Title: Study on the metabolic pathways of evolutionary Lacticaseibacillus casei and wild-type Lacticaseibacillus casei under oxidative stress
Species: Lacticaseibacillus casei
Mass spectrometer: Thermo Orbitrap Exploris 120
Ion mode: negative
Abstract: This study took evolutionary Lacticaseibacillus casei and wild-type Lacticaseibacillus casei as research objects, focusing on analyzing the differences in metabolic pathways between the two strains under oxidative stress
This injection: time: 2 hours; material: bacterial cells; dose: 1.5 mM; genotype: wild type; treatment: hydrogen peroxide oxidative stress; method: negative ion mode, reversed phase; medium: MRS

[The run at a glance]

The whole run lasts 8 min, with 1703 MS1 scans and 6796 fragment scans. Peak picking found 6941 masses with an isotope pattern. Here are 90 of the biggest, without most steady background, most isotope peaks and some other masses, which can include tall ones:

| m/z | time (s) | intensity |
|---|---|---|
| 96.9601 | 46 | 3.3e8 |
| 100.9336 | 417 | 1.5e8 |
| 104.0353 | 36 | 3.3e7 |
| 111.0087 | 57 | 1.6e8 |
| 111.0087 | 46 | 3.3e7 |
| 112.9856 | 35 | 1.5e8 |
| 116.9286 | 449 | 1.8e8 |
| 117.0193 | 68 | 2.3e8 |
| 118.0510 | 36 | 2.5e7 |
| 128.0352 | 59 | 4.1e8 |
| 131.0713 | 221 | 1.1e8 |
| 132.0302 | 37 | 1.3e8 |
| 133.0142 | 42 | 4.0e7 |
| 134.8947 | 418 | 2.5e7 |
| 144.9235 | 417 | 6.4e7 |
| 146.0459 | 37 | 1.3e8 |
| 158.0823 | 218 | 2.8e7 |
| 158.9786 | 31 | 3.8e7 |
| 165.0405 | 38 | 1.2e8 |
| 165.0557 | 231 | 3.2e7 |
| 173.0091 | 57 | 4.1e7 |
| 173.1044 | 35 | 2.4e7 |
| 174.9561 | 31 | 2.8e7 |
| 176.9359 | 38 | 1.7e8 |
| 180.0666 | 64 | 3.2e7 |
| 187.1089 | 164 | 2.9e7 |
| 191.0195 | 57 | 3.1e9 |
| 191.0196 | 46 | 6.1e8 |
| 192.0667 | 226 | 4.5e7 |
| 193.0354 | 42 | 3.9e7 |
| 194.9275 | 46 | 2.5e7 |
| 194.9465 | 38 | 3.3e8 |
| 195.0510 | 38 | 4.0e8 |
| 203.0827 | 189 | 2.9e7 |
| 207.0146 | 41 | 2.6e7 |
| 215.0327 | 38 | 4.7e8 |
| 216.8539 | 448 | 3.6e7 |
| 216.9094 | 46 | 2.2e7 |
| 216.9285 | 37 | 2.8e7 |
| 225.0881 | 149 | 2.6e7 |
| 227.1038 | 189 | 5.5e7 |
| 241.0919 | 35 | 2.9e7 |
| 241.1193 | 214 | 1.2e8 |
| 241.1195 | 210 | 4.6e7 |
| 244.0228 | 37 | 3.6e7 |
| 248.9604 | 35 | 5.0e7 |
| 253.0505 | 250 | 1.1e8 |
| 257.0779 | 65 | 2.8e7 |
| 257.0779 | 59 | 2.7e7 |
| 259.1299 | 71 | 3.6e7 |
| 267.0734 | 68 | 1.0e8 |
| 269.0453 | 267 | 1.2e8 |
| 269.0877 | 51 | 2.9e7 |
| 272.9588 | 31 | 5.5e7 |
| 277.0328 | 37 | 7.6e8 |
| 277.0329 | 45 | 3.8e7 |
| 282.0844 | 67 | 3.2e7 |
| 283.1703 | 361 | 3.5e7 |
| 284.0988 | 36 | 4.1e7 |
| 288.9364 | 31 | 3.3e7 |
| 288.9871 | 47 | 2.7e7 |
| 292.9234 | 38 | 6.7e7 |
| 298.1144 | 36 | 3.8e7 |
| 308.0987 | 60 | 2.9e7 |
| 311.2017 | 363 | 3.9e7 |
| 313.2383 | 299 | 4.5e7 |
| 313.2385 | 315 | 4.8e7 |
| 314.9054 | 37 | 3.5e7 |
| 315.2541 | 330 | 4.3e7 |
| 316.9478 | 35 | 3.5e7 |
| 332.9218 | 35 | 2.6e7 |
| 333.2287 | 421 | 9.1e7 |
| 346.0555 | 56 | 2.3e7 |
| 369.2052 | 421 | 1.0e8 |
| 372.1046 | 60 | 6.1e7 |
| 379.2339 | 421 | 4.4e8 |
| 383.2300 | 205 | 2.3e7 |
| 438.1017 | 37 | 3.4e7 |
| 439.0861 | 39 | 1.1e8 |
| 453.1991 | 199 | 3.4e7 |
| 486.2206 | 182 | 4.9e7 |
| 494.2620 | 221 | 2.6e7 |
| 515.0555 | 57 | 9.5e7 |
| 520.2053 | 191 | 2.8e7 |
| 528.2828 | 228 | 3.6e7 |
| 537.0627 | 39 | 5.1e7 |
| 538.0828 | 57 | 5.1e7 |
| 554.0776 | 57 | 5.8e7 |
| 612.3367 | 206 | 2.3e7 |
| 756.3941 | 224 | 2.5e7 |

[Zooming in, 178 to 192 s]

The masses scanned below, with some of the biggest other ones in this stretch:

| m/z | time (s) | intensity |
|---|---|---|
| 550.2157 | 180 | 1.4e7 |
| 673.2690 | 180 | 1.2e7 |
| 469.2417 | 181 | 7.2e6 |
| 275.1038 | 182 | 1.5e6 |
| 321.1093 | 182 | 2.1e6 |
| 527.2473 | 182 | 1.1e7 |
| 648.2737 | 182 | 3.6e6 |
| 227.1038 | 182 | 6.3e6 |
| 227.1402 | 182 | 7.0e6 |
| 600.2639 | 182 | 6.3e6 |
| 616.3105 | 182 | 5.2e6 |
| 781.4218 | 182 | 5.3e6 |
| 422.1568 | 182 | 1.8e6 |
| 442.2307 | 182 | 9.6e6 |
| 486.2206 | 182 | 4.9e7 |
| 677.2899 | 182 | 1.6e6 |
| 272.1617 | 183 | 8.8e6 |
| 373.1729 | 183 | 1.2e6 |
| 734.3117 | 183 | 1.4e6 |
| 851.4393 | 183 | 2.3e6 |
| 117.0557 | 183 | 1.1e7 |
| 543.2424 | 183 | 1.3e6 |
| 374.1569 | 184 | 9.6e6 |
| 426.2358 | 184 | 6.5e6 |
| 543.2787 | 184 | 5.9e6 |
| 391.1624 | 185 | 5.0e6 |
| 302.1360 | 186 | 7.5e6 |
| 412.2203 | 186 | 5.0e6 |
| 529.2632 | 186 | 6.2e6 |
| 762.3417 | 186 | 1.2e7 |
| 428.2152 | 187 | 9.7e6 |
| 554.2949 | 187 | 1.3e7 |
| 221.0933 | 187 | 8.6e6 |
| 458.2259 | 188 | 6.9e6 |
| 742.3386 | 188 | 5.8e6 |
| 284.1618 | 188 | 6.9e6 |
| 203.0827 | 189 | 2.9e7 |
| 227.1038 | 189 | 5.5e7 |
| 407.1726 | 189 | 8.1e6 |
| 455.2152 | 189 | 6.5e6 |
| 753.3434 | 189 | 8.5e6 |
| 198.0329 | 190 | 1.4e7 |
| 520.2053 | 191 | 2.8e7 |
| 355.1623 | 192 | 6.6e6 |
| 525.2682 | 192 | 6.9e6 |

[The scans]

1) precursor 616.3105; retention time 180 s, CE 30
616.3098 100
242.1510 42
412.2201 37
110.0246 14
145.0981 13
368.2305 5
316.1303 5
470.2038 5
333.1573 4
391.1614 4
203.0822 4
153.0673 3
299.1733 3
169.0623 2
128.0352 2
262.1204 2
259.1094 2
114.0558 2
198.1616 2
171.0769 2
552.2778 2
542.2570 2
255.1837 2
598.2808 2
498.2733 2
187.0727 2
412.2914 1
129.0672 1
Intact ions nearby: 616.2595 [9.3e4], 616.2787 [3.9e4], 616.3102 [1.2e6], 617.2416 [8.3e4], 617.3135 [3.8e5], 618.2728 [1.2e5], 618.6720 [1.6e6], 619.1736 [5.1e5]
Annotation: Tentatively NCCCCC(NC(=O)C1CCCN1C(=O)CNC(=O)C1CC(O)CN1C(=O)C(Cc1ccccc1)NC(=O)CN)C(=O)O or a related isomer (C29H43N7O8, [M-H]-). Confidence 0.57. Likely class: Carboxylic acids and derivatives.
Peak assignments:
- 616.3098 precursor
- 552.2778 C24H38N7O8-
- 470.2038 C23H28N5O6-
- 412.2201 C18H30N5O6-
- 391.1614 C18H23N4O6-
- 368.2305 C17H30N5O4-
- 333.1573 C16H21N4O4-
- 316.1303 C16H18N3O4-
- 299.1733 C13H23N4O4-
- 262.1204 C13H16N3O3-
- 259.1094 C14H15N2O3-
- 242.1510 C11H20N3O3-
- 203.0822 C11H11N2O2-
- 198.1616 C10H20N3O-
- 171.0769 C7H11N2O3-
- 169.0623 C7H9N2O3-
- 153.0673 C7H9N2O2-
- 145.0981 C6H13N2O2-
- 128.0352 C5H6NO3-
- 114.0558 C5H8NO2-
- 110.0246 C5H4NO2-

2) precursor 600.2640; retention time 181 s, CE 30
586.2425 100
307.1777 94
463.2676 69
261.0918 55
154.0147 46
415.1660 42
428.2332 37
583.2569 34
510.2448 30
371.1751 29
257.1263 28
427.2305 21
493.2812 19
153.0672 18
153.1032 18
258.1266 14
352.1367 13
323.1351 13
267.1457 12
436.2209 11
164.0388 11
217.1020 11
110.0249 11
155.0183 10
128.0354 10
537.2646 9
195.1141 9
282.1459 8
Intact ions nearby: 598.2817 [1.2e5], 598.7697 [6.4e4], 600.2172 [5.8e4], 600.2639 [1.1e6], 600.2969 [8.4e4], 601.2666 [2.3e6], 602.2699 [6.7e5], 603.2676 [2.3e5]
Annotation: Low-mass fragments fit 154.0147 C6H4NO4-, 153.1032 C8H13N2O-, 153.0672 C7H9N2O2-, 128.0354 C5H6NO3-, 110.0249 C5H4NO2-. Formula: undetermined. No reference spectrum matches.

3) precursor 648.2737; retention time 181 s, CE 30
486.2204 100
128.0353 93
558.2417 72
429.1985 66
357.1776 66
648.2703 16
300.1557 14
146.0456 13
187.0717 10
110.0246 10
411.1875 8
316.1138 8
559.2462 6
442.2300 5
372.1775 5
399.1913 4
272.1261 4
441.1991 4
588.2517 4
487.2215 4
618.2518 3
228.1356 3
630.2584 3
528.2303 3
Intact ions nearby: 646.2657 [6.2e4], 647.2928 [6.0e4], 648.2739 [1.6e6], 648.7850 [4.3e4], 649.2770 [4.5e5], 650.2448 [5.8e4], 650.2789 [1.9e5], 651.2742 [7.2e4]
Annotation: The ion is C26H42N5O14-. Confidence 0.95. Likely class: Carboxylic acids and derivatives.
Peak assignments:
- 648.2703 precursor
- 558.2417 C23H36N5O11-
- 486.2204 C20H32N5O9-
- 372.1775 C16H26N3O7-
- 316.1138 C24H14N-
- 300.1557 C13H22N3O5-
- 187.0717 C7H11N2O4-
- 146.0456 C5H8NO4-
- 128.0353 C5H6NO3-
- 110.0246 C5H4NO2-

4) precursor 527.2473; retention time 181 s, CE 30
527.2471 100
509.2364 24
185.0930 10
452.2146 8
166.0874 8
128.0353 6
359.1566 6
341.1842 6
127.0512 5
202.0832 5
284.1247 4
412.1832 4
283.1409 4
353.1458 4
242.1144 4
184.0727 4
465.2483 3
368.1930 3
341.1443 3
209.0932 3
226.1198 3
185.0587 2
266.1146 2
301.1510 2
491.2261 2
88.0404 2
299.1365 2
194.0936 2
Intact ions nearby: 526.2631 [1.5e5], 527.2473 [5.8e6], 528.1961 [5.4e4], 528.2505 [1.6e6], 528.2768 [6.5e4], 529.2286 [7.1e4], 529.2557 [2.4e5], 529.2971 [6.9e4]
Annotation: Ion C22H35N6O9-, likely [M-H]- of C22H36N6O9; structure open. Confidence 0.97. Likely class: Polypeptides.
Peak assignments:
- 527.2471 precursor
- 509.2364 C22H33N6O8-
- 491.2261 C22H31N6O7-
- 452.2146 C20H30N5O7-
- 412.1832 C17H26N5O7-
- 359.1566 C14H23N4O7-
- 353.1458 C15H21N4O6-
- 341.1842 C17H27NO6-•
- 299.1365 C12H19N4O5-
- 284.1247 C12H18N3O5-
- 283.1409 C12H19N4O4-
- 266.1146 C12H16N3O4-
- 242.1144 C10H16N3O4-
- 226.1198 C10H16N3O3-
- 209.0932 C10H13N2O3-
- 202.0832 C7H12N3O4-
- 194.0936 C9H12N3O2-
- 185.0930 C8H13N2O3-
- 185.0587 C8H5N6-
- 184.0727 C7H10N3O3-
- 166.0874 C9H12NO2-
- 128.0353 C5H6NO3-
- 127.0512 C5H7N2O2-
- 88.0404 C3H6NO2-

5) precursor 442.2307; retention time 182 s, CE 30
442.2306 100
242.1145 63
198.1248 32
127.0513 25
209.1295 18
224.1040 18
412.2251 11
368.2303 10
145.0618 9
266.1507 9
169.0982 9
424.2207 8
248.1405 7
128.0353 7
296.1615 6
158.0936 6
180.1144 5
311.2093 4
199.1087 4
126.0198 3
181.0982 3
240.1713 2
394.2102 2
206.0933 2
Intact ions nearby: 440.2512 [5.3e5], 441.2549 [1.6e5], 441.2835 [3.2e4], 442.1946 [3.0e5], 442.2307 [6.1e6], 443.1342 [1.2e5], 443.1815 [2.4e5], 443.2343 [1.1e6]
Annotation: Ion C19H32N5O7-, likely [M-H]- of C19H33N5O7; structure open. Confidence 0.99.
Peak assignments:
- 442.2306 precursor
- 424.2207 C19H30N5O6-
- 368.2303 C17H30N5O4-
- 311.2093 C15H27N4O3-
- 296.1615 C14H22N3O4-
- 266.1507 C13H20N3O3-
- 248.1405 C13H18N3O2-
- 242.1145 C10H16N3O4-
- 224.1040 C10H14N3O3-
- 209.1295 C11H17N2O2-
- 199.1087 C9H15N2O3-
- 198.1248 C9H16N3O2-
- 181.0982 C9H13N2O2-
- 180.1144 C9H14N3O-
- 169.0982 C8H13N2O2-
- 158.0936 C6H12N3O2-
- 145.0618 C5H9N2O3-
- 128.0353 C5H6NO3-
- 127.0513 C5H7N2O2-
- 126.0198 C5H4NO3-

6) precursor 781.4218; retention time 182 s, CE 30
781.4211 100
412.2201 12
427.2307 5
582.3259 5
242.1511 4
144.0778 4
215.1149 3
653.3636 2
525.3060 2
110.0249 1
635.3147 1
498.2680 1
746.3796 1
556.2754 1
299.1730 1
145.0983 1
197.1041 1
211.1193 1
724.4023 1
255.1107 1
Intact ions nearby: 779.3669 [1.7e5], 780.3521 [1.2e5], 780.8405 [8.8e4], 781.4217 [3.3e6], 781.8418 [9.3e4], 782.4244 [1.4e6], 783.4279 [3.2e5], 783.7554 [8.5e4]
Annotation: Ion C34H57N10O11-, likely [M-H]- of C34H58N10O11; structure open. Confidence 0.73.
Peak assignments:
- 781.4211 precursor
- 635.3147 C28H43N8O9-
- 582.3259 C26H44N7O8-
- 556.2754 C27H42NO11-
- 242.1511 C11H20N3O3-
- 215.1149 C8H15N4O3-
- 197.1041 C8H13N4O2-
- 145.0983 C6H13N2O2-
- 144.0778 C5H10N3O2-
- 110.0249 C5H4NO2-

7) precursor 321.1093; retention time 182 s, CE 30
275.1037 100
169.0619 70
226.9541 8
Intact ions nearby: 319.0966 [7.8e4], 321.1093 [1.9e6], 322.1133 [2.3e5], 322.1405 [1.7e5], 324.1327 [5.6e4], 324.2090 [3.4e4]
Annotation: The ion is C15H17N2O6-. Confidence 1.00. Likely class: Carboxylic acids and derivatives.
Peak assignments:
- 275.1037 C14H15N2O4-
- 169.0619 C7H9N2O3-

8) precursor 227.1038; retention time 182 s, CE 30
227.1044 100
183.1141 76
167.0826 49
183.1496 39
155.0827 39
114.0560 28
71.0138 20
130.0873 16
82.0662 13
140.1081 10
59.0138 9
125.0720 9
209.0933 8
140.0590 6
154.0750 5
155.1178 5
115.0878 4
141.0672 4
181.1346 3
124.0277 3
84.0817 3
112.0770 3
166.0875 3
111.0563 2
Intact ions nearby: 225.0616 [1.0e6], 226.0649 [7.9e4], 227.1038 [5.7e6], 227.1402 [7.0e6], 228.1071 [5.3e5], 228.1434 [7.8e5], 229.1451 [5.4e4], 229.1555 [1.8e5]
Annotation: The ion is C10H15N2O4-. Confidence 1.00. Likely class: Carboxylic acids and derivatives.
Peak assignments:
- 227.1044 precursor
- 209.0933 C10H13N2O3-
- 183.1141 C9H15N2O2-
- 167.0826 C8H11N2O2-
- 155.0827 C7H11N2O2-
- 141.0672 C6H9N2O2-
- 140.1081 C8H14NO-
- 130.0873 C6H12NO2-
- 125.0720 C6H9N2O-
- 115.0878 C5H11N2O-
- 114.0560 C5H8NO2-
- 84.0817 C5H10N-
- 82.0662 C5H8N-
- 71.0138 C3H3O2-
- 59.0138 C2H3O2-

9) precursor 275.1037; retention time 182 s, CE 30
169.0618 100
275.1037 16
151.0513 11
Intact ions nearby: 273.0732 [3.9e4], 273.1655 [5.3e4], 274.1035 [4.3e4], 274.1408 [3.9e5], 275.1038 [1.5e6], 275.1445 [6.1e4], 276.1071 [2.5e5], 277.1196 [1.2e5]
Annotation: Comes out with scan 7, which has this ion among its fragments, so it may be a piece broken off in the ion source. Going by this scan only: The ion is C14H15N2O4-. Confidence 1.00. Likely class: Carboxylic acids and derivatives.
Peak assignments:
- 275.1037 precursor
- 169.0618 C7H9N2O3-
- 151.0513 C7H7N2O2-

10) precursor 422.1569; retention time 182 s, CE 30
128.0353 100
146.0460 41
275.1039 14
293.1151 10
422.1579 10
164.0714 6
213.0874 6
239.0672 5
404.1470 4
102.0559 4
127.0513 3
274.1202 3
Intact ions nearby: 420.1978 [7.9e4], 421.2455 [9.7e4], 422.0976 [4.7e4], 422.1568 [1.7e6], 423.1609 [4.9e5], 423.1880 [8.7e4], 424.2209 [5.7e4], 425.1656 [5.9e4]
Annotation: Tentatively Phe-Glu-Glu, NC(Cc1ccccc1)C(=O)NC(CCC(=O)O)C(=O)NC(CCC(=O)O)C(=O)O or a related isomer (C19H25N3O8, [M-H]-). Confidence 0.65.
Peak assignments:
- 422.1579 precursor
- 404.1470 C19H22N3O7-
- 293.1151 C14H17N2O5-
- 275.1039 C14H15N2O4-
- 239.0672 C10H11N2O5-
- 213.0874 C9H13N2O4-
- 164.0714 C9H10NO2-
- 146.0460 C5H8NO4-
- 128.0353 C5H6NO3-

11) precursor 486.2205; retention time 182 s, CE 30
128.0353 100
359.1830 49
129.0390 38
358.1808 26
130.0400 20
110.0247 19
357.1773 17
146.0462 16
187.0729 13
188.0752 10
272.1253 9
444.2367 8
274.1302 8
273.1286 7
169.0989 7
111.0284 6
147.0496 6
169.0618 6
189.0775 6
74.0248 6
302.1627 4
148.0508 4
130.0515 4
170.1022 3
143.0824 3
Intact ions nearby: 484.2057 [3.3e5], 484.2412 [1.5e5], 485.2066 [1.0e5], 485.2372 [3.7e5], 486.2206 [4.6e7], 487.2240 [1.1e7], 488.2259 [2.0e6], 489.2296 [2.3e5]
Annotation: The ion is C20H32N5O9-. May be an in-source fragment. Confidence 0.94.
Peak assignments:
- 359.1830 C16H27N2O7-
- 357.1773 C15H25N4O6-
- 302.1627 C15H20N5O2-
- 272.1253 C11H18N3O5-
- 187.0729 C7H11N2O4-
- 169.0989 C8H13N2O2-
- 169.0618 C7H9N2O3-
- 146.0462 C5H8NO4-
- 128.0353 C5H6NO3-
- 110.0247 C5H4NO2-
- 74.0248 C2H4NO2-

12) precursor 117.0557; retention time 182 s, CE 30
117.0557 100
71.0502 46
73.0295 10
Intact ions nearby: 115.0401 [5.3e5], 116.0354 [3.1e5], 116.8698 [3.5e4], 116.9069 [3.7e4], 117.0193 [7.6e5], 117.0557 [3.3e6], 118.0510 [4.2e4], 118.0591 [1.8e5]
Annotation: The ion is C5H9O3-. Confidence 1.00. Likely class: Fatty Acyls.
Peak assignments:
- 117.0557 precursor
- 73.0295 C3H5O2-
- 71.0502 C4H7O-

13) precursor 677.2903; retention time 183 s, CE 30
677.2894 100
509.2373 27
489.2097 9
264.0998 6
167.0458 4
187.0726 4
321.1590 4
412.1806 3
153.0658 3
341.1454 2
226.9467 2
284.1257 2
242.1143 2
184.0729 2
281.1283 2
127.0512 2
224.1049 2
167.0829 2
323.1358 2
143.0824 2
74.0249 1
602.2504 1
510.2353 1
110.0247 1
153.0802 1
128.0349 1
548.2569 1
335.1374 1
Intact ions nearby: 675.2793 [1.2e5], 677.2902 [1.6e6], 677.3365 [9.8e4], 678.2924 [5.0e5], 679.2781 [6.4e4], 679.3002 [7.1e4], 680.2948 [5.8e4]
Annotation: Ion C29H41N8O11-, likely [M-H]- of C29H42N8O11; structure open. Confidence 0.98. Likely class: Polypeptides.
Peak assignments:
- 677.2894 precursor
- 509.2373 C22H33N6O8-
- 412.1806 C12H26N7O9-
- 341.1454 C13H25O10-
- 323.1358 C14H19N4O5-
- 321.1590 C16H17N8-
- 242.1143 C10H16N3O4-
- 224.1049 C10H14N3O3-
- 187.0726 C7H11N2O4-
- 184.0729 C7H10N3O3-
- 167.0829 C8H11N2O2-
- 167.0458 C7H7N2O3-
- 153.0658 C5H7N5O-•
- 143.0824 C6H11N2O2-
- 127.0512 C5H7N2O2-
- 110.0247 C5H4NO2-
- 74.0249 C2H4NO2-

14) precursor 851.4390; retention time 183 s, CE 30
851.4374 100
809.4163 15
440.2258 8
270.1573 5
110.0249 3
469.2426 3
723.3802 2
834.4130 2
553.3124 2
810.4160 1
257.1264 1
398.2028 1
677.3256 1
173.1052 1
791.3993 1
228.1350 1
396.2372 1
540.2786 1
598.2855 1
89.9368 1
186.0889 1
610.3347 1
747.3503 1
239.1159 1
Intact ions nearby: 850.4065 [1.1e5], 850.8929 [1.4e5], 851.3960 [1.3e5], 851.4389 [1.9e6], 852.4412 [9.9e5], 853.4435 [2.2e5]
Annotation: Ion formula probably C36H59N12O12-. Confidence 0.58.
Peak assignments:
- 851.4374 precursor
- 834.4130 C36H56N11O12-
- 809.4163 C35H57N10O12-
- 677.3256 C30H45N8O10-
- 398.2028 C16H32NO10-
- 396.2372 C17H30N7O4-
- 270.1573 C11H20N5O3-
- 228.1350 C10H18N3O3-
- 186.0889 C7H12N3O3-
- 173.1052 C6H13N4O2-
- 110.0249 C5H4NO2-

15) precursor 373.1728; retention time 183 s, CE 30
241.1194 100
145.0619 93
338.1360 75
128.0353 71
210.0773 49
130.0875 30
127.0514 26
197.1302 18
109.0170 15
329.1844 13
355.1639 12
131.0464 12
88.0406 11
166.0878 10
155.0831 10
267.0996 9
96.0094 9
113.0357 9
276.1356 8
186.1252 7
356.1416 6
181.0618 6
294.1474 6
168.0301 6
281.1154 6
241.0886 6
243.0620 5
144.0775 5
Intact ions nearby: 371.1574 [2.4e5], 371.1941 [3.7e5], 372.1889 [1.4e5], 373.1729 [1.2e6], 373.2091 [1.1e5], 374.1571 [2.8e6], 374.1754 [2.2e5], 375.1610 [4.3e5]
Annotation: Ion C15H25N4O7-, likely [M-H]- of C15H26N4O7; structure open. Confidence 1.00.
Peak assignments:
- 338.1360 C15H20N3O6-
- 276.1356 C14H18N3O3-
- 267.0996 C12H15N2O5-
- 243.0620 C9H11N2O6-
- 241.1194 C11H17N2O4-
- 210.0773 C10H12NO4-
- 197.1302 C10H17N2O2-
- 186.1252 C8H16N3O2-
- 181.0618 C8H9N2O3-
- 168.0301 C7H6NO4-
- 166.0878 C9H12NO2-
- 155.0831 C7H11N2O2-
- 145.0619 C5H9N2O3-
- 144.0775 C5H10N3O2-
- 131.0464 C4H7N2O3-
- 130.0875 C6H12NO2-
- 128.0353 C5H6NO3-
- 127.0514 C5H7N2O2-
- 113.0357 C4H5N2O2-
- 109.0170 C5H3NO2-•
- 96.0094 C4H2NO2-
- 88.0406 C3H6NO2-

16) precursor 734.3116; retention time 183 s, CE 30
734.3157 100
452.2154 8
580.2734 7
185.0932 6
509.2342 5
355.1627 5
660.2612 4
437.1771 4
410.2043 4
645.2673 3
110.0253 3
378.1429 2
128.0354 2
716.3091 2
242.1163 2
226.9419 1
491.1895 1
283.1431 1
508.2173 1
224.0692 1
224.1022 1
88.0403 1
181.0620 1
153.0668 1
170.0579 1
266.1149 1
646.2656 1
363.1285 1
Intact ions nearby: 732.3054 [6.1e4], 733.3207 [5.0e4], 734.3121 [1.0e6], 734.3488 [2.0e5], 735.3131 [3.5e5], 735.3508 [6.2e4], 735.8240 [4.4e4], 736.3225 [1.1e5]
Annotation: Mass differences fit C12H20O10 to 410.2043. Low-mass fragments fit 153.0668 C7H9N2O2-, 128.0354 C5H6NO3-, 88.0403 C3H6NO2-. Formula: undetermined. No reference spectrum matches.

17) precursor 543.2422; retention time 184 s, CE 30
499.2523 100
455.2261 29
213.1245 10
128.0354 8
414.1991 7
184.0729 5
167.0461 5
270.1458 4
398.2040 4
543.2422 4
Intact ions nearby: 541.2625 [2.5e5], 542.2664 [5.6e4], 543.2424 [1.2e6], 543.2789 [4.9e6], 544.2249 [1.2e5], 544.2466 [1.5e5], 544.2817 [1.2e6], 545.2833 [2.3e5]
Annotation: Mass differences fit CO2 to 499.2523. Low-mass fragments fit 128.0354 C5H6NO3-. Formula: undetermined. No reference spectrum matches. The spectrum may be mixed.

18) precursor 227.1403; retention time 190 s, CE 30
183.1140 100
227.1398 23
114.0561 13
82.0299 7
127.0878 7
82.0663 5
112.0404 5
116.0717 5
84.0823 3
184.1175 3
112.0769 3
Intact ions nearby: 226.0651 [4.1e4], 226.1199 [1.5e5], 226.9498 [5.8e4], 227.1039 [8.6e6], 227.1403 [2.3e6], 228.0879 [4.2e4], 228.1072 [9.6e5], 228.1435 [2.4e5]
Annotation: The ion is C11H19N2O3-. Confidence 0.99.
Peak assignments:
- 227.1398 precursor
- 183.1140 C9H15N2O2-
- 127.0878 C6H11N2O-
- 116.0717 C5H10NO2-
- 114.0561 C5H8NO2-
- 112.0404 C5H6NO2-
- 82.0663 C5H8N-
- 82.0299 C4H4NO-

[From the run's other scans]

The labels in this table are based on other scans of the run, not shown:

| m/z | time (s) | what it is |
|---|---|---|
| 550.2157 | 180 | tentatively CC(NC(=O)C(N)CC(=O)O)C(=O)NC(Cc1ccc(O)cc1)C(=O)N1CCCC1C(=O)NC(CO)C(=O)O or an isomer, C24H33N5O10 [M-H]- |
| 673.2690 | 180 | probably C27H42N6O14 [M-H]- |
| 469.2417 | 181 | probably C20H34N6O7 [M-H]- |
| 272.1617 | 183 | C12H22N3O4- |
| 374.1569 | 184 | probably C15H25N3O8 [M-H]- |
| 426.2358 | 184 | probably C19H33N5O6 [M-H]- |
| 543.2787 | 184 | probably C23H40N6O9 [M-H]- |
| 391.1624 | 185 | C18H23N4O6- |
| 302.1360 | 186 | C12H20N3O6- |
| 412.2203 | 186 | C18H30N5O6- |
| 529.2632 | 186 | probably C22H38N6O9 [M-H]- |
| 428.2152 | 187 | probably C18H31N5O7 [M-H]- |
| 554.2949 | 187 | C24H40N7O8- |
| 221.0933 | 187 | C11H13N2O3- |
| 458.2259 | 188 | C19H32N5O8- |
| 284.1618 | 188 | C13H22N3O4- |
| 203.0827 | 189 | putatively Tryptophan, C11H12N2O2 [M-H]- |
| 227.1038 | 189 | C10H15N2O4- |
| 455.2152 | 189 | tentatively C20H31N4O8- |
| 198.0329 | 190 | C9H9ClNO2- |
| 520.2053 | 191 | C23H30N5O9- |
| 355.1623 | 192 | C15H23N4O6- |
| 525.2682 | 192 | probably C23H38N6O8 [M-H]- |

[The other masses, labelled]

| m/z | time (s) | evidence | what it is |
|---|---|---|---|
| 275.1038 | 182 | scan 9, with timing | C14H15N2O4-, probably an in-source fragment of the molecule that gives 422.1568 (tentatively Phe-Glu-Glu or an isomer) |
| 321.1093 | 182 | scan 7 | C15H17N2O6- |
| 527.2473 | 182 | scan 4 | probably C22H36N6O9 [M-H]- |
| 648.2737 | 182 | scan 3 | C26H42N5O14- |
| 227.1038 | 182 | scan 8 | C10H15N2O4- |
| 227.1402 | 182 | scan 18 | C11H19N2O3- |
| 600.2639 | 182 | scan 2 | unknown |
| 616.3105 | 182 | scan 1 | tentatively NCCCCC(NC(=O)C1CCCN1C(=O)CNC(=O)C1CC(O)CN1C(=O)C(Cc1ccccc1)NC(=O)CN)C(=O)O or an isomer, C29H43N7O8 [M-H]- |
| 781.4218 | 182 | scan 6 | probably C34H58N10O11 [M-H]- |
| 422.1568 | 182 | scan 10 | tentatively Phe-Glu-Glu or an isomer, C19H25N3O8 [M-H]- |
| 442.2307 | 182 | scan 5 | probably C19H33N5O7 [M-H]- |
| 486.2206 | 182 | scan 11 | C20H32N5O9- |
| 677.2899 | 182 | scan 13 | probably C29H42N8O11 [M-H]- |
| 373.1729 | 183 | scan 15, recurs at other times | probably C15H26N4O7 [M-H]- (perhaps background, or a peak's tail) |
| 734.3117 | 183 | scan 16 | unknown |
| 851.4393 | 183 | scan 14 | tentatively C36H59N12O12- |
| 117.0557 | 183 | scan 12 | C5H9O3- |
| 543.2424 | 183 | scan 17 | unknown |
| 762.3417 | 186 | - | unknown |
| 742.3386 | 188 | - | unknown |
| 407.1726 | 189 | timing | probably [2M-H]- of the molecule that gives 203.0827 (putatively Tryptophan) |
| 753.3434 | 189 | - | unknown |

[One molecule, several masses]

- At 182 s, 2 masses probably come from one molecule, tentatively Phe-Glu-Glu or an isomer (C19H25N3O8): 422.1568 [M-H]- and 275.1038 fragment.
- At 189 s, 2 masses probably come from one molecule, putatively Tryptophan (C11H12N2O2): 203.0827 [M-H]- and 407.1726 [2M-H]-.